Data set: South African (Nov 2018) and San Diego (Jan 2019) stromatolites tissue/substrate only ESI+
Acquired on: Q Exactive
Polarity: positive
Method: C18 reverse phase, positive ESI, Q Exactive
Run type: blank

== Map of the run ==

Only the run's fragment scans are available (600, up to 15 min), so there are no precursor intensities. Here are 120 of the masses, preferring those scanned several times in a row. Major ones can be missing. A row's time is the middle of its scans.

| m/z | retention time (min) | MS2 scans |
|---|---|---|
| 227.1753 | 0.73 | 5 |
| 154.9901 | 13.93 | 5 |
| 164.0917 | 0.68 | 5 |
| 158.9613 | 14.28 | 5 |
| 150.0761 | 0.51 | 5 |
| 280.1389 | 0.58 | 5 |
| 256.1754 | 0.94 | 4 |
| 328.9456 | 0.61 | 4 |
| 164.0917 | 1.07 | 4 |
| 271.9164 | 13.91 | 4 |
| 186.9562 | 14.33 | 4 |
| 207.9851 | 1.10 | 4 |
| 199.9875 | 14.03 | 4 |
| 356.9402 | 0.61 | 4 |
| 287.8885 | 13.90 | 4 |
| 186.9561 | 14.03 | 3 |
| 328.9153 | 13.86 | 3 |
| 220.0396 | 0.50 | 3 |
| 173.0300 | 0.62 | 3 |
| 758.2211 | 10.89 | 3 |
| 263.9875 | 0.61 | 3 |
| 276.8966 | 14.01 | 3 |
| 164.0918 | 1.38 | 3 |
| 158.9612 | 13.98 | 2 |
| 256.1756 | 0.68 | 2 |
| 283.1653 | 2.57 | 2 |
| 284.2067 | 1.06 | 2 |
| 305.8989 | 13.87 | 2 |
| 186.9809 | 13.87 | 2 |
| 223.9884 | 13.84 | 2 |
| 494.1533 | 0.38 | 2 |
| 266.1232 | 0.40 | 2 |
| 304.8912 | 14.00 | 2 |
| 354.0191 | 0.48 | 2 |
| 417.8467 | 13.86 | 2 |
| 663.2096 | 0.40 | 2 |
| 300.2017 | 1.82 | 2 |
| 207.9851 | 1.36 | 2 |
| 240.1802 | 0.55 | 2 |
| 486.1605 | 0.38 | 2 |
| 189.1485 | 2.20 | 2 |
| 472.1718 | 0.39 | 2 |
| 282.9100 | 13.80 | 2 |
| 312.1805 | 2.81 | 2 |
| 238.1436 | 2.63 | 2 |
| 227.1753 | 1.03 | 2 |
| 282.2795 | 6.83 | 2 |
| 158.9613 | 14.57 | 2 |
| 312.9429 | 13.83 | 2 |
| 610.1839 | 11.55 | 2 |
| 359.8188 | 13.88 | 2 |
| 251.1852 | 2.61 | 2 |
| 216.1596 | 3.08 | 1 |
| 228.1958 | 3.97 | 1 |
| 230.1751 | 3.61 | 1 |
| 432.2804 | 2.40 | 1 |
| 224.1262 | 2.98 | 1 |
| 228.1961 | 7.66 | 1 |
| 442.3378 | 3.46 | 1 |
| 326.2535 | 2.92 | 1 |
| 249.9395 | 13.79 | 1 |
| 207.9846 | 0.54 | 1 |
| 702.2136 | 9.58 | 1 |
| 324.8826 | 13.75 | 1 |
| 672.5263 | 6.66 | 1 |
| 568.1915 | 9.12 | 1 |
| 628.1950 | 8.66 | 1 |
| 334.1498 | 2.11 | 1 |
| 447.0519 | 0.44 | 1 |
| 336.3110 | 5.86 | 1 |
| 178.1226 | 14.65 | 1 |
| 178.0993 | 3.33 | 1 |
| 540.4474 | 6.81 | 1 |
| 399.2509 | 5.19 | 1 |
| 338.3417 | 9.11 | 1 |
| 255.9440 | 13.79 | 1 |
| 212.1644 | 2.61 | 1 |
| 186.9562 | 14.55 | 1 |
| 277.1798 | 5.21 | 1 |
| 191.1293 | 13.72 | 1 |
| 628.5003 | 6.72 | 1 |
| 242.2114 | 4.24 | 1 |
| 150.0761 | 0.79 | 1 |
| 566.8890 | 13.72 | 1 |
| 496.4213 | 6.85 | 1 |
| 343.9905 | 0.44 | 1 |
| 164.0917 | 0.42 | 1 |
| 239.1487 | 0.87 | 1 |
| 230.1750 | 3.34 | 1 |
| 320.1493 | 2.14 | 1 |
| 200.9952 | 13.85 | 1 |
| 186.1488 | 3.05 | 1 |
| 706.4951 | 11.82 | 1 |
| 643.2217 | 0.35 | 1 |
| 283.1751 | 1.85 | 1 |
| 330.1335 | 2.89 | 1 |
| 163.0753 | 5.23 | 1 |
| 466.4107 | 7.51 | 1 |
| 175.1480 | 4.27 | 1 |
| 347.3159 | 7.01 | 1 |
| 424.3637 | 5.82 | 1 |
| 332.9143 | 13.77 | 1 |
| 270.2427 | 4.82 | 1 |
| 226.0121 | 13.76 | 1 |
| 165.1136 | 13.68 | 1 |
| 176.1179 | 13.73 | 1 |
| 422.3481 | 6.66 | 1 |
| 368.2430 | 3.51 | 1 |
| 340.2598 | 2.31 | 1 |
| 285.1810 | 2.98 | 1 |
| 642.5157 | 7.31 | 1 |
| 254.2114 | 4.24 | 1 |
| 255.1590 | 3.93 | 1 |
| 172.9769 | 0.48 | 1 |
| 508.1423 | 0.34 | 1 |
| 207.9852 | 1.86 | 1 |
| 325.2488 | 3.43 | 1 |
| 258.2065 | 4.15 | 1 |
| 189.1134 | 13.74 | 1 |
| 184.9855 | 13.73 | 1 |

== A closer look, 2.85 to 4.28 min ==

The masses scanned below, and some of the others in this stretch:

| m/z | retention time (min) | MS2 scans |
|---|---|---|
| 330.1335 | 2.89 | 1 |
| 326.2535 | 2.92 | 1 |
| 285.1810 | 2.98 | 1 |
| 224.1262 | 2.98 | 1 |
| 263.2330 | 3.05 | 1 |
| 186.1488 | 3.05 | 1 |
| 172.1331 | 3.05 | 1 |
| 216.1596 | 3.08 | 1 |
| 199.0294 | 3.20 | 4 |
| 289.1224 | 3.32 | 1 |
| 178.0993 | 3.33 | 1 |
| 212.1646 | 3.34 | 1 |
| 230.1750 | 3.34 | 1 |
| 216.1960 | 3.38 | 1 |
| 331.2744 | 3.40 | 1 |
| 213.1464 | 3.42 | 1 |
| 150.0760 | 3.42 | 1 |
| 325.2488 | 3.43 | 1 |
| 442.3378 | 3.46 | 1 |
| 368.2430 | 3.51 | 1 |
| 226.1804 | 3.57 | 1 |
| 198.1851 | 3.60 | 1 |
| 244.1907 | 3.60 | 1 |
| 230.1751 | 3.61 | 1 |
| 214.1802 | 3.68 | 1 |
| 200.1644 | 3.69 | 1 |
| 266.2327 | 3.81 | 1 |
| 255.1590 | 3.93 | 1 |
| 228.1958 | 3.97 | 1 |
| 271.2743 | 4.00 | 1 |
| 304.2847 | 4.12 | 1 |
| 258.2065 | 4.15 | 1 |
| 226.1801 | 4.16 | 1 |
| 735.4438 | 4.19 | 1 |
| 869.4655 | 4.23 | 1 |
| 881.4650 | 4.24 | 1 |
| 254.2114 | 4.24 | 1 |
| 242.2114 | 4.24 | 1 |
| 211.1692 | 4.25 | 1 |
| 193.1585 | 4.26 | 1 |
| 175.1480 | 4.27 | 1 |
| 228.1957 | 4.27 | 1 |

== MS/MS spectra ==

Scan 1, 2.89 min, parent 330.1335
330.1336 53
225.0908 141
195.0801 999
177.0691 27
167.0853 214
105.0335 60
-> Best ion formula, uncertain: C18H20NO5+. Confidence 0.86.
Peak formulas, by exact mass: 105.0335 C7H5O+; 167.0853 C13H11+; 195.0801 C14H11O+; 225.0908 C15H13O2+; 330.1336 C18H20NO5+ precursor

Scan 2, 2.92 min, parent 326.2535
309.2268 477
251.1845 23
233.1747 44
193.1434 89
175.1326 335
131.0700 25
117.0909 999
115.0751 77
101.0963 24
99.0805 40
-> [M+NH4]+ of C15H32O6; a weak lead is PPG (5), CC(O)COC(C)COC(C)COC(C)COC(C)CO or something close to it. Confidence 0.57. Likely class: Organooxygen compounds.
Peak formulas, by exact mass: 99.0805 C6H11O+; 115.0751 C6H11O2+; 117.0909 C6H13O2+; 175.1326 C9H19O3+; 193.1434 C9H21O4+; 233.1747 C12H25O4+; 309.2268 C15H33O6+
Ranked candidates for C15H32O6 [M+NH4]+: PPG (5), CC(O)COC(C)COC(C)COC(C)COC(C)CO, p=0.33; OCCCOCCCOCCCOCCCOCCCO, p=0.22; CC(O)COCC(C)OCC(C)OCC(C)OCC(C)O (in silico), p=0.06; CC(O)COC(C)COCC(C)OCC(C)OCC(C)O, p=0.04; CC(O)COCC(C)OC(C)COCC(C)OC(C)CO, p=0.03; not listed, p=0.32

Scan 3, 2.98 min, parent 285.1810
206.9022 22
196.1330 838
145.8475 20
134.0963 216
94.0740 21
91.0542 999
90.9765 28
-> Best ion formula, uncertain: C14H25N2O4+. This scan alone may not settle the call. Confidence 0.72.
Peak formulas, by exact mass: 91.0542 C7H7+; 134.0963 C9H12N+; 196.1330 C11H18NO2+

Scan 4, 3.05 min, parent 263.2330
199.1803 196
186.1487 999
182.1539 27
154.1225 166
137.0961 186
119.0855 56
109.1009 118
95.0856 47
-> Formula candidates: C13H31N2O3+ 0.53. If right, neutral C13H30N2O3, [M+H]+. If C13H31N2O3+: fragments: 199.1803 C11H23N2O+, 186.1487 C10H20NO2+, 137.0961 C9H13O+, 119.0855 C9H11+, 109.1009 C8H13+, 95.0856 C7H11+.

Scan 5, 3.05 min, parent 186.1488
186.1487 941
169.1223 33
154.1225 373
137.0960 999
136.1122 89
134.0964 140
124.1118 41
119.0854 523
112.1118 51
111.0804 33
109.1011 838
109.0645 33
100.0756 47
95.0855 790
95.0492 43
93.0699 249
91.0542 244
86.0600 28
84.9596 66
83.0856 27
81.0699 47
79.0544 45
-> The ion is C10H20NO2+. Confidence 1.00.
Peak formulas, by exact mass: 79.0544 C6H7+; 81.0699 C6H9+; 91.0542 C7H7+; 93.0699 C7H9+; 95.0492 C6H7O+; 95.0855 C7H11+; 100.0756 C5H10NO+; 109.1011 C8H13+; 112.1118 C7H14N+; 119.0854 C9H11+; 124.1118 C8H14N+; 134.0964 C9H12N+; 136.1122 C9H14N+; 137.0960 C9H13O+; 154.1225 C9H16NO+; 186.1487 C10H20NO2+ precursor

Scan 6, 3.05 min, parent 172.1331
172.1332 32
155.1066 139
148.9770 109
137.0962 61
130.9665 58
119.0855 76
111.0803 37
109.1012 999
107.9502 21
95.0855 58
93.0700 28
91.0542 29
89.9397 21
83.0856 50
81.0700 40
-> Ion C9H18NO2+, likely [M+NH4]+ of C9H14O2; structure open. Confidence 0.83.
Peak formulas, by exact mass: 83.0856 C6H11+; 95.0855 C7H11+; 109.1012 C8H13+; 119.0855 C9H11+; 137.0962 C9H13O+; 155.1066 C9H15O2+; 172.1332 C9H18NO2+ precursor

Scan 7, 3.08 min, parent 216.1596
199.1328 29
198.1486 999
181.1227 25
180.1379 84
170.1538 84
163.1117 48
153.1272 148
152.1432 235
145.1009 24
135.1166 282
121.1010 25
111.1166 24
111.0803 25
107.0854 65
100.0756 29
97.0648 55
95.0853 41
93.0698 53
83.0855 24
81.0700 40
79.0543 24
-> Ion C11H22NO3+, likely [M+H]+ of C11H21NO3; structure open. Confidence 1.00.
Peak formulas, by exact mass: 93.0698 C7H9+; 95.0853 C7H11+; 97.0648 C6H9O+; 107.0854 C8H11+; 135.1166 C10H15+; 152.1432 C10H18N+; 153.1272 C10H17O+; 163.1117 C11H15O+; 170.1538 C10H20NO+; 180.1379 C11H18NO+; 198.1486 C11H20NO2+
Ranked candidates for C11H21NO3 [M+H]+: 11-amino-11-oxoundecanoic acid, NC(=O)CCCCCCCCCC(=O)O (in silico), p=0.19; 11-amino-2-oxoundecanoic acid, NCCCCCCCCCC(=O)C(=O)O, p=0.03; not listed, p=0.78

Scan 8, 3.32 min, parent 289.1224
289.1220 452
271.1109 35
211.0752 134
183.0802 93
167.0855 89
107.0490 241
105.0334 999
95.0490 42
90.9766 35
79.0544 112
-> The ion is C20H17O2+. Confidence 0.94.
Peak formulas, by exact mass: 79.0544 C6H7+; 95.0490 C6H7O+; 105.0334 C7H5O+; 107.0490 C7H7O+; 167.0855 C13H11+; 183.0802 C13H11O+; 211.0752 C14H11O2+; 289.1220 C20H17O2+ precursor

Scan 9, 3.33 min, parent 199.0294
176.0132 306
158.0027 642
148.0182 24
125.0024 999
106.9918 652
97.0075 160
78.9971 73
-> Best ion formula, uncertain: C8H13ClKO+. This ion alone may not settle the call. Some main peaks are unassigned, so the spectrum may be mixed.

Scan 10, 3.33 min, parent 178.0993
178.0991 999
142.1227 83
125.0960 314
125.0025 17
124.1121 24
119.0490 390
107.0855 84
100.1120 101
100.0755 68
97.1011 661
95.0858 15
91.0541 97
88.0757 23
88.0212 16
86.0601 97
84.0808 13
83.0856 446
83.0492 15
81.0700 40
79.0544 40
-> [M+H]+ of C8H16ClNO; best candidate, uncertain: 8-chlorooctanamide, NC(=O)CCCCCCCCl. Confidence 0.63. Likely class: Fatty Acyls.
Peak formulas, by exact mass: 79.0544 C6H7+; 81.0700 C6H9+; 83.0856 C6H11+; 86.0601 C4H8NO+; 97.1011 C7H13+; 100.0755 C5H10NO+; 100.1120 C6H14N+; 142.1227 C8H16NO+; 178.0991 C8H17ClNO+ precursor
Ranked candidates for C8H16ClNO [M+H]+: 8-chlorooctanamide, NC(=O)CCCCCCCCl, p=0.63; not listed, p=0.37

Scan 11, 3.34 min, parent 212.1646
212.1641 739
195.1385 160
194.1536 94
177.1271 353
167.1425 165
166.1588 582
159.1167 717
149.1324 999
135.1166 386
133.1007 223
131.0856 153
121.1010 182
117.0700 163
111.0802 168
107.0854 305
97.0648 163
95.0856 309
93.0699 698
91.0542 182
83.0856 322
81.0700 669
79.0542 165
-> The ion is C12H22NO2+. Confidence 1.00.
Peak formulas, by exact mass: 79.0542 C6H7+; 81.0700 C6H9+; 83.0856 C6H11+; 91.0542 C7H7+; 93.0699 C7H9+; 95.0856 C7H11+; 97.0648 C6H9O+; 107.0854 C8H11+; 111.0802 C7H11O+; 117.0700 C9H9+; 121.1010 C9H13+; 131.0856 C10H11+; 133.1007 C10H13+; 135.1166 C10H15+; 149.1324 C11H17+; 159.1167 C12H15+; 166.1588 C11H20N+; 167.1425 C11H19O+; 177.1271 C12H17O+; 194.1536 C12H20NO+; 195.1385 C12H19O2+; 212.1641 C12H22NO2+ precursor

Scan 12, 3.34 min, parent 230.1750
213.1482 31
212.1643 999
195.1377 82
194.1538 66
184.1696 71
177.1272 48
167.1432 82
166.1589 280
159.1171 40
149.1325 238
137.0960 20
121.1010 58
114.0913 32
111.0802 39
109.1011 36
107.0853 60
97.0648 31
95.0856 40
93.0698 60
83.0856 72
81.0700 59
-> Ion C12H24NO3+, likely [M+H]+ of C12H23NO3; structure open. Confidence 0.98. Likely class: Fatty Acyls.
Peak formulas, by exact mass: 81.0700 C6H9+; 83.0856 C6H11+; 93.0698 C7H9+; 95.0856 C7H11+; 107.0853 C8H11+; 121.1010 C9H13+; 149.1325 C11H17+; 159.1171 C12H15+; 166.1589 C11H20N+; 167.1432 C11H19O+; 177.1272 C12H17O+; 184.1696 C11H22NO+; 194.1538 C12H20NO+; 195.1377 C12H19O2+; 212.1643 C12H22NO2+
Ranked candidates for C12H23NO3 [M+H]+: 12-amino-12-oxododecanoic acid, NC(=O)CCCCCCCCCCC(=O)O (in silico), p=0.21; not listed, p=0.79

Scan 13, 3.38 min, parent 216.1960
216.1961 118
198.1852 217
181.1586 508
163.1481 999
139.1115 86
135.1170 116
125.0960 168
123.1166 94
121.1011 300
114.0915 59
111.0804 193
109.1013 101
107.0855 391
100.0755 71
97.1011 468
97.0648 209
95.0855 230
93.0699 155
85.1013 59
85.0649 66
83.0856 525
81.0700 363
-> The ion is C12H26NO2+. Confidence 1.00.
Peak formulas, by exact mass: 81.0700 C6H9+; 83.0856 C6H11+; 85.0649 C5H9O+; 85.1013 C6H13+; 93.0699 C7H9+; 95.0855 C7H11+; 97.0648 C6H9O+; 97.1011 C7H13+; 100.0755 C5H10NO+; 107.0855 C8H11+; 109.1013 C8H13+; 111.0804 C7H11O+; 114.0915 C6H12NO+; 121.1011 C9H13+; 123.1166 C9H15+; 135.1170 C10H15+; 139.1115 C9H15O+; 163.1481 C12H19+; 181.1586 C12H21O+; 198.1852 C12H24NO+; 216.1961 C12H26NO2+ precursor

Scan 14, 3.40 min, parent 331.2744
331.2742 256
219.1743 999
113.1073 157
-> Ion C21H35N2O+, likely [M+H]+ of C21H34N2O; structure open. Confidence 0.72. Likely class: Benzene and substituted derivatives.
Peak formulas, by exact mass: 113.1073 C6H13N2+; 219.1743 C15H23O+; 331.2742 C21H35N2O+ precursor

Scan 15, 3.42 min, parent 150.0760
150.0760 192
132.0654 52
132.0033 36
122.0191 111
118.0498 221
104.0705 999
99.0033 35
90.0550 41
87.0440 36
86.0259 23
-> Ion C5H12NO4+, likely [M+H]+ of C5H11NO4; structure open. Confidence 0.90. Likely class: Carboxylic acids and derivatives.
Peak formulas, by exact mass: 90.0550 C3H8NO2+; 104.0705 C4H10NO2+; 118.0498 C4H8NO3+; 132.0654 C5H10NO3+; 150.0760 C5H12NO4+ precursor
Ranked candidates for C5H11NO4 [M+H]+: 2-amino-3-hydroxy-4-methoxybutanoic acid, COCC(O)C(N)C(=O)O, p=0.08; COCC(N)(CO)C(=O)O (in silico), p=0.03; not listed, p=0.89

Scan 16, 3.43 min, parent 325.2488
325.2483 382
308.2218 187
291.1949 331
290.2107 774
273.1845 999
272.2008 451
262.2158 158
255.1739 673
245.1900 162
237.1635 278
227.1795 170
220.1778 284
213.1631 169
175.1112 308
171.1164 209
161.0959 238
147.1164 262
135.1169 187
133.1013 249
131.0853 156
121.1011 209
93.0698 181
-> Precursor loses NH3 to 308.2218, H2O + NH3 to 290.2107. Formula candidates: C18H33N2O3+ 0.78. If right, neutral C18H32N2O3, [M+H]+. If C18H33N2O3+: fragment formulas: 308.2218 C18H30NO3+, 290.2107 C18H28NO2+, 272.2008 C18H26NO+, 262.2158 C17H28NO+, 245.1900 C17H25O+, 227.1795 C17H23+, 213.1631 C16H21+, 175.1112 C12H15O+, 171.1164 C13H15+, 161.0959 C11H13O+, 147.1164 C11H15+, 135.1169 C10H15+, 133.1013 C10H13+, 131.0853 C10H11+, 121.1011 C9H13+, 93.0698 C7H9+.

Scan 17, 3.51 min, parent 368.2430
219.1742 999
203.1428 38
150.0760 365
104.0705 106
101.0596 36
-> The ion is C20H34NO5+. Confidence 0.98.
Peak formulas, by exact mass: 104.0705 C4H10NO2+; 150.0760 C5H12NO4+; 219.1742 C15H23O+

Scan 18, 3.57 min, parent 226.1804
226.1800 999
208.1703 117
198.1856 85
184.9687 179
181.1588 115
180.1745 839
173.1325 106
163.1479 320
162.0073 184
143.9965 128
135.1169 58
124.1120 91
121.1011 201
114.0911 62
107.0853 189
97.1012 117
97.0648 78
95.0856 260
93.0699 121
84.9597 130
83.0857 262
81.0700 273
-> The ion is C13H24NO2+. Confidence 1.00.
Peak formulas, by exact mass: 81.0700 C6H9+; 83.0857 C6H11+; 93.0699 C7H9+; 95.0856 C7H11+; 97.0648 C6H9O+; 97.1012 C7H13+; 107.0853 C8H11+; 114.0911 C6H12NO+; 121.1011 C9H13+; 124.1120 C8H14N+; 135.1169 C10H15+; 163.1479 C12H19+; 173.1325 C13H17+; 180.1745 C12H22N+; 181.1588 C12H21O+; 198.1856 C12H24NO+; 208.1703 C13H22NO+; 226.1800 C13H24NO2+ precursor

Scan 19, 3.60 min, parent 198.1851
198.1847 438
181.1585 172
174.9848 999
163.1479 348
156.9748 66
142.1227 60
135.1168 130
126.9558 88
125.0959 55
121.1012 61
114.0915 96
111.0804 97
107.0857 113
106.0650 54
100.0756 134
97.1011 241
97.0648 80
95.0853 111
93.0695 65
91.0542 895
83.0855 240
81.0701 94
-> The ion is C12H24NO+. Confidence 0.99.
Peak formulas, by exact mass: 81.0701 C6H9+; 83.0855 C6H11+; 91.0542 C7H7+; 93.0695 C7H9+; 95.0853 C7H11+; 97.0648 C6H9O+; 97.1011 C7H13+; 100.0756 C5H10NO+; 107.0857 C8H11+; 111.0804 C7H11O+; 114.0915 C6H12NO+; 121.1012 C9H13+; 125.0959 C8H13O+; 135.1168 C10H15+; 142.1227 C8H16NO+; 163.1479 C12H19+; 181.1585 C12H21O+; 198.1847 C12H24NO+ precursor

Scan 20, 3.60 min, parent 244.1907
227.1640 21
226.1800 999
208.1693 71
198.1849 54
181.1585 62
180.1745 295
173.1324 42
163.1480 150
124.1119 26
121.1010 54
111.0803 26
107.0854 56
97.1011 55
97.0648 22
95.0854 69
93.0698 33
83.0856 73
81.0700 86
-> Ion C13H26NO3+, likely [M+H]+ of C13H25NO3; structure open. Confidence 0.99. Likely class: Fatty Acyls.
Peak formulas, by exact mass: 81.0700 C6H9+; 83.0856 C6H11+; 95.0854 C7H11+; 97.1011 C7H13+; 107.0854 C8H11+; 121.1010 C9H13+; 163.1480 C12H19+; 173.1324 C13H17+; 180.1745 C12H22N+; 181.1585 C12H21O+; 198.1849 C12H24NO+; 208.1693 C13H22NO+; 226.1800 C13H24NO2+
Ranked candidates for C13H25NO3 [M+H]+: 13-amino-13-oxotridecanoic acid, NC(=O)CCCCCCCCCCCC(=O)O (in silico), p=0.21; not listed, p=0.79

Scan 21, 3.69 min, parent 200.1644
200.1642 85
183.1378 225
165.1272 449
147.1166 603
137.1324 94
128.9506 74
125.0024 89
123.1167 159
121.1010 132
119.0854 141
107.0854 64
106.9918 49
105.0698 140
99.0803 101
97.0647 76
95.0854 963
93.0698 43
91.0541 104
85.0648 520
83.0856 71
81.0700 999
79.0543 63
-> The ion is C11H22NO2+. Confidence 0.96.
Peak formulas, by exact mass: 79.0543 C6H7+; 81.0700 C6H9+; 83.0856 C6H11+; 85.0648 C5H9O+; 91.0541 C7H7+; 93.0698 C7H9+; 95.0854 C7H11+; 97.0647 C6H9O+; 99.0803 C6H11O+; 105.0698 C8H9+; 107.0854 C8H11+; 119.0854 C9H11+; 121.1010 C9H13+; 123.1167 C9H15+; 137.1324 C10H17+; 147.1166 C11H15+; 165.1272 C11H17O+; 183.1378 C11H19O2+; 200.1642 C11H22NO2+ precursor

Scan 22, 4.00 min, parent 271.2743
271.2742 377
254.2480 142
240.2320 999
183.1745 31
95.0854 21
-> [M+H]+ of C16H34N2O; a weak lead is N-[3-(methylamino)propyl]dodecanamide, CCCCCCCCCCCC(=O)NCCCNC or something close to it. Confidence 0.67.
Peak formulas, by exact mass: 240.2320 C15H30NO+; 254.2480 C16H32NO+; 271.2742 C16H35N2O+ precursor

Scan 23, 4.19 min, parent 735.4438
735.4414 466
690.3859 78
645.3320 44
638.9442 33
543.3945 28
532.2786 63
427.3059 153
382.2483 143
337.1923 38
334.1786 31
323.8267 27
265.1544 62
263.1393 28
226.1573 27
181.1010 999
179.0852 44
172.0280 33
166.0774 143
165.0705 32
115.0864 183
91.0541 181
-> No annotation.

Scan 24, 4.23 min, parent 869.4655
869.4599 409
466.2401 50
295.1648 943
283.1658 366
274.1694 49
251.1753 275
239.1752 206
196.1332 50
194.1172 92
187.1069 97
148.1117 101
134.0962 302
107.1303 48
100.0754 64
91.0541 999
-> No confident match or formula.

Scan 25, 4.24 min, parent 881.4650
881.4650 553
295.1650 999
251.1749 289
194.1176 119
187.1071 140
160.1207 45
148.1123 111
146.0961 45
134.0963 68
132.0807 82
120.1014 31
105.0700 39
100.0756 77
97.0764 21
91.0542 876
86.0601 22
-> No annotation.

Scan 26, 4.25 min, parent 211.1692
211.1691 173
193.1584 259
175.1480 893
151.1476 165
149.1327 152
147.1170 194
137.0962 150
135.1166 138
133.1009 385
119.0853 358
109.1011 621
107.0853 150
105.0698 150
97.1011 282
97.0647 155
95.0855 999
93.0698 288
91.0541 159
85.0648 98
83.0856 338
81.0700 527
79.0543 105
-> Likely the lipid FA 13:1;O (C13H24O3, [M+H-H2O]+). Confidence 0.72.
Peak formulas, by exact mass: 79.0543 C6H7+; 81.0700 C6H9+; 83.0856 C6H11+; 85.0648 C5H9O+; 91.0541 C7H7+; 93.0698 C7H9+; 95.0855 C7H11+; 97.0647 C6H9O+; 97.1011 C7H13+; 105.0698 C8H9+; 107.0853 C8H11+; 109.1011 C8H13+; 133.1009 C10H13+; 135.1166 C10H15+; 137.0962 C9H13O+; 147.1170 C11H15+; 149.1327 C11H17+; 151.1476 C11H19+; 175.1480 C13H19+; 193.1584 C13H21O+; 211.1691 C13H23O2+ precursor

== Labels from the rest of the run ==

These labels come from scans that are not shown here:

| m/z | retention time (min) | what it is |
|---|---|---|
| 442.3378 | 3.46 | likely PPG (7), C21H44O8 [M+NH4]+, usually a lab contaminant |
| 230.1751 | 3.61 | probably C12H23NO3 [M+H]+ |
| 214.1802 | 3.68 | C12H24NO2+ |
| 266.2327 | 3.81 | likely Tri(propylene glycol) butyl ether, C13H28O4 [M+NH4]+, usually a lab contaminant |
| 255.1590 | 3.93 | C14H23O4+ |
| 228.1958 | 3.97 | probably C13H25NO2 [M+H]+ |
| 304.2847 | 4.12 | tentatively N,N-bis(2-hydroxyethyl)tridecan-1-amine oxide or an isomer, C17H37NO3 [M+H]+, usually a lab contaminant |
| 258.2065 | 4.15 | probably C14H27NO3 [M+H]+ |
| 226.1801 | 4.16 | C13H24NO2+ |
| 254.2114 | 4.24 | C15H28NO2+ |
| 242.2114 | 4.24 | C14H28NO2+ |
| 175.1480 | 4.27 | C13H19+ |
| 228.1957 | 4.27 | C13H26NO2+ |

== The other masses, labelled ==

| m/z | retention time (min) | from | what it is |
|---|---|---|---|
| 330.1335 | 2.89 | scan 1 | tentatively C18H20NO5+ |
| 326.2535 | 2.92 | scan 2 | tentatively PPG (5) or an isomer, C15H32O6 [M+NH4]+, usually a lab contaminant |
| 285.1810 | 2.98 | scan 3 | tentatively C14H25N2O4+ |
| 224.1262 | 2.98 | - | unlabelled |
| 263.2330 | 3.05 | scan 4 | unlabelled |
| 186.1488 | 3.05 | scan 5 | C10H20NO2+ |
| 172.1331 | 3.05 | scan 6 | probably C9H14O2 [M+NH4]+ |
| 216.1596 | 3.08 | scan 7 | probably C11H21NO3 [M+H]+ |
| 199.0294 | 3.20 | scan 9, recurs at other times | tentatively C8H13ClKO+ (the spectrum may be mixed) (perhaps background, or a peak's tail) |
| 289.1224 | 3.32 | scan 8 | C20H17O2+ |
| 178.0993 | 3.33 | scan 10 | tentatively 8-chlorooctanamide, C8H16ClNO [M+H]+ |
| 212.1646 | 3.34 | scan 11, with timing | probably [M+H-H2O]+ of the molecule that gives 230.1750 (C12H23NO3) |
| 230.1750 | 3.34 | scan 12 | probably C12H23NO3 [M+H]+ |
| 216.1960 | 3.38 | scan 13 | C12H26NO2+ |
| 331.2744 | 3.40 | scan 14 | probably C21H34N2O [M+H]+ |
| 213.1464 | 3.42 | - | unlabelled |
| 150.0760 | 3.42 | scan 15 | probably C5H11NO4 [M+H]+ |
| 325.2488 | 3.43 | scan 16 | unlabelled |
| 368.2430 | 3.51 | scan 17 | C20H34NO5+ |
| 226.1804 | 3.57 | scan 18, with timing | probably [M+H-H2O]+ of the molecule that gives 244.1907 (C13H25NO3) |
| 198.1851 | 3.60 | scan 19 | C12H24NO+ |
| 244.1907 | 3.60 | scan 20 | probably C13H25NO3 [M+H]+ |
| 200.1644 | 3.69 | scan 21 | C11H22NO2+ |
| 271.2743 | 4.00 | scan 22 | tentatively N-[3-(methylamino)propyl]dodecanamide or an isomer, C16H34N2O [M+H]+, usually a lab contaminant |
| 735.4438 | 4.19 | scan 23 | unlabelled |
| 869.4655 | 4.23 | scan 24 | unlabelled |
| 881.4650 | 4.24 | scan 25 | unlabelled |
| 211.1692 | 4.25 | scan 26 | likely FA 13:1;O, C13H24O3 [M+H-H2O]+ |
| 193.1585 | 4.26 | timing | probably [M+H-2H2O]+ of the molecule that gives 211.1692 (likely FA 13:1;O) |

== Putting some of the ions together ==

- At 3.34 min, 2 masses probably come from one molecule, C12H23NO3: 230.1750 [M+H]+ and 212.1646 [M+H-H2O]+.
- At 3.60 min, 2 masses probably come from one molecule, C13H25NO3: 244.1907 [M+H]+ and 226.1804 [M+H-H2O]+.
- At 4.25 min, 2 masses probably come from one molecule, likely FA 13:1;O (C13H24O3): 211.1692 [M+H-H2O]+ and 193.1585 [M+H-2H2O]+.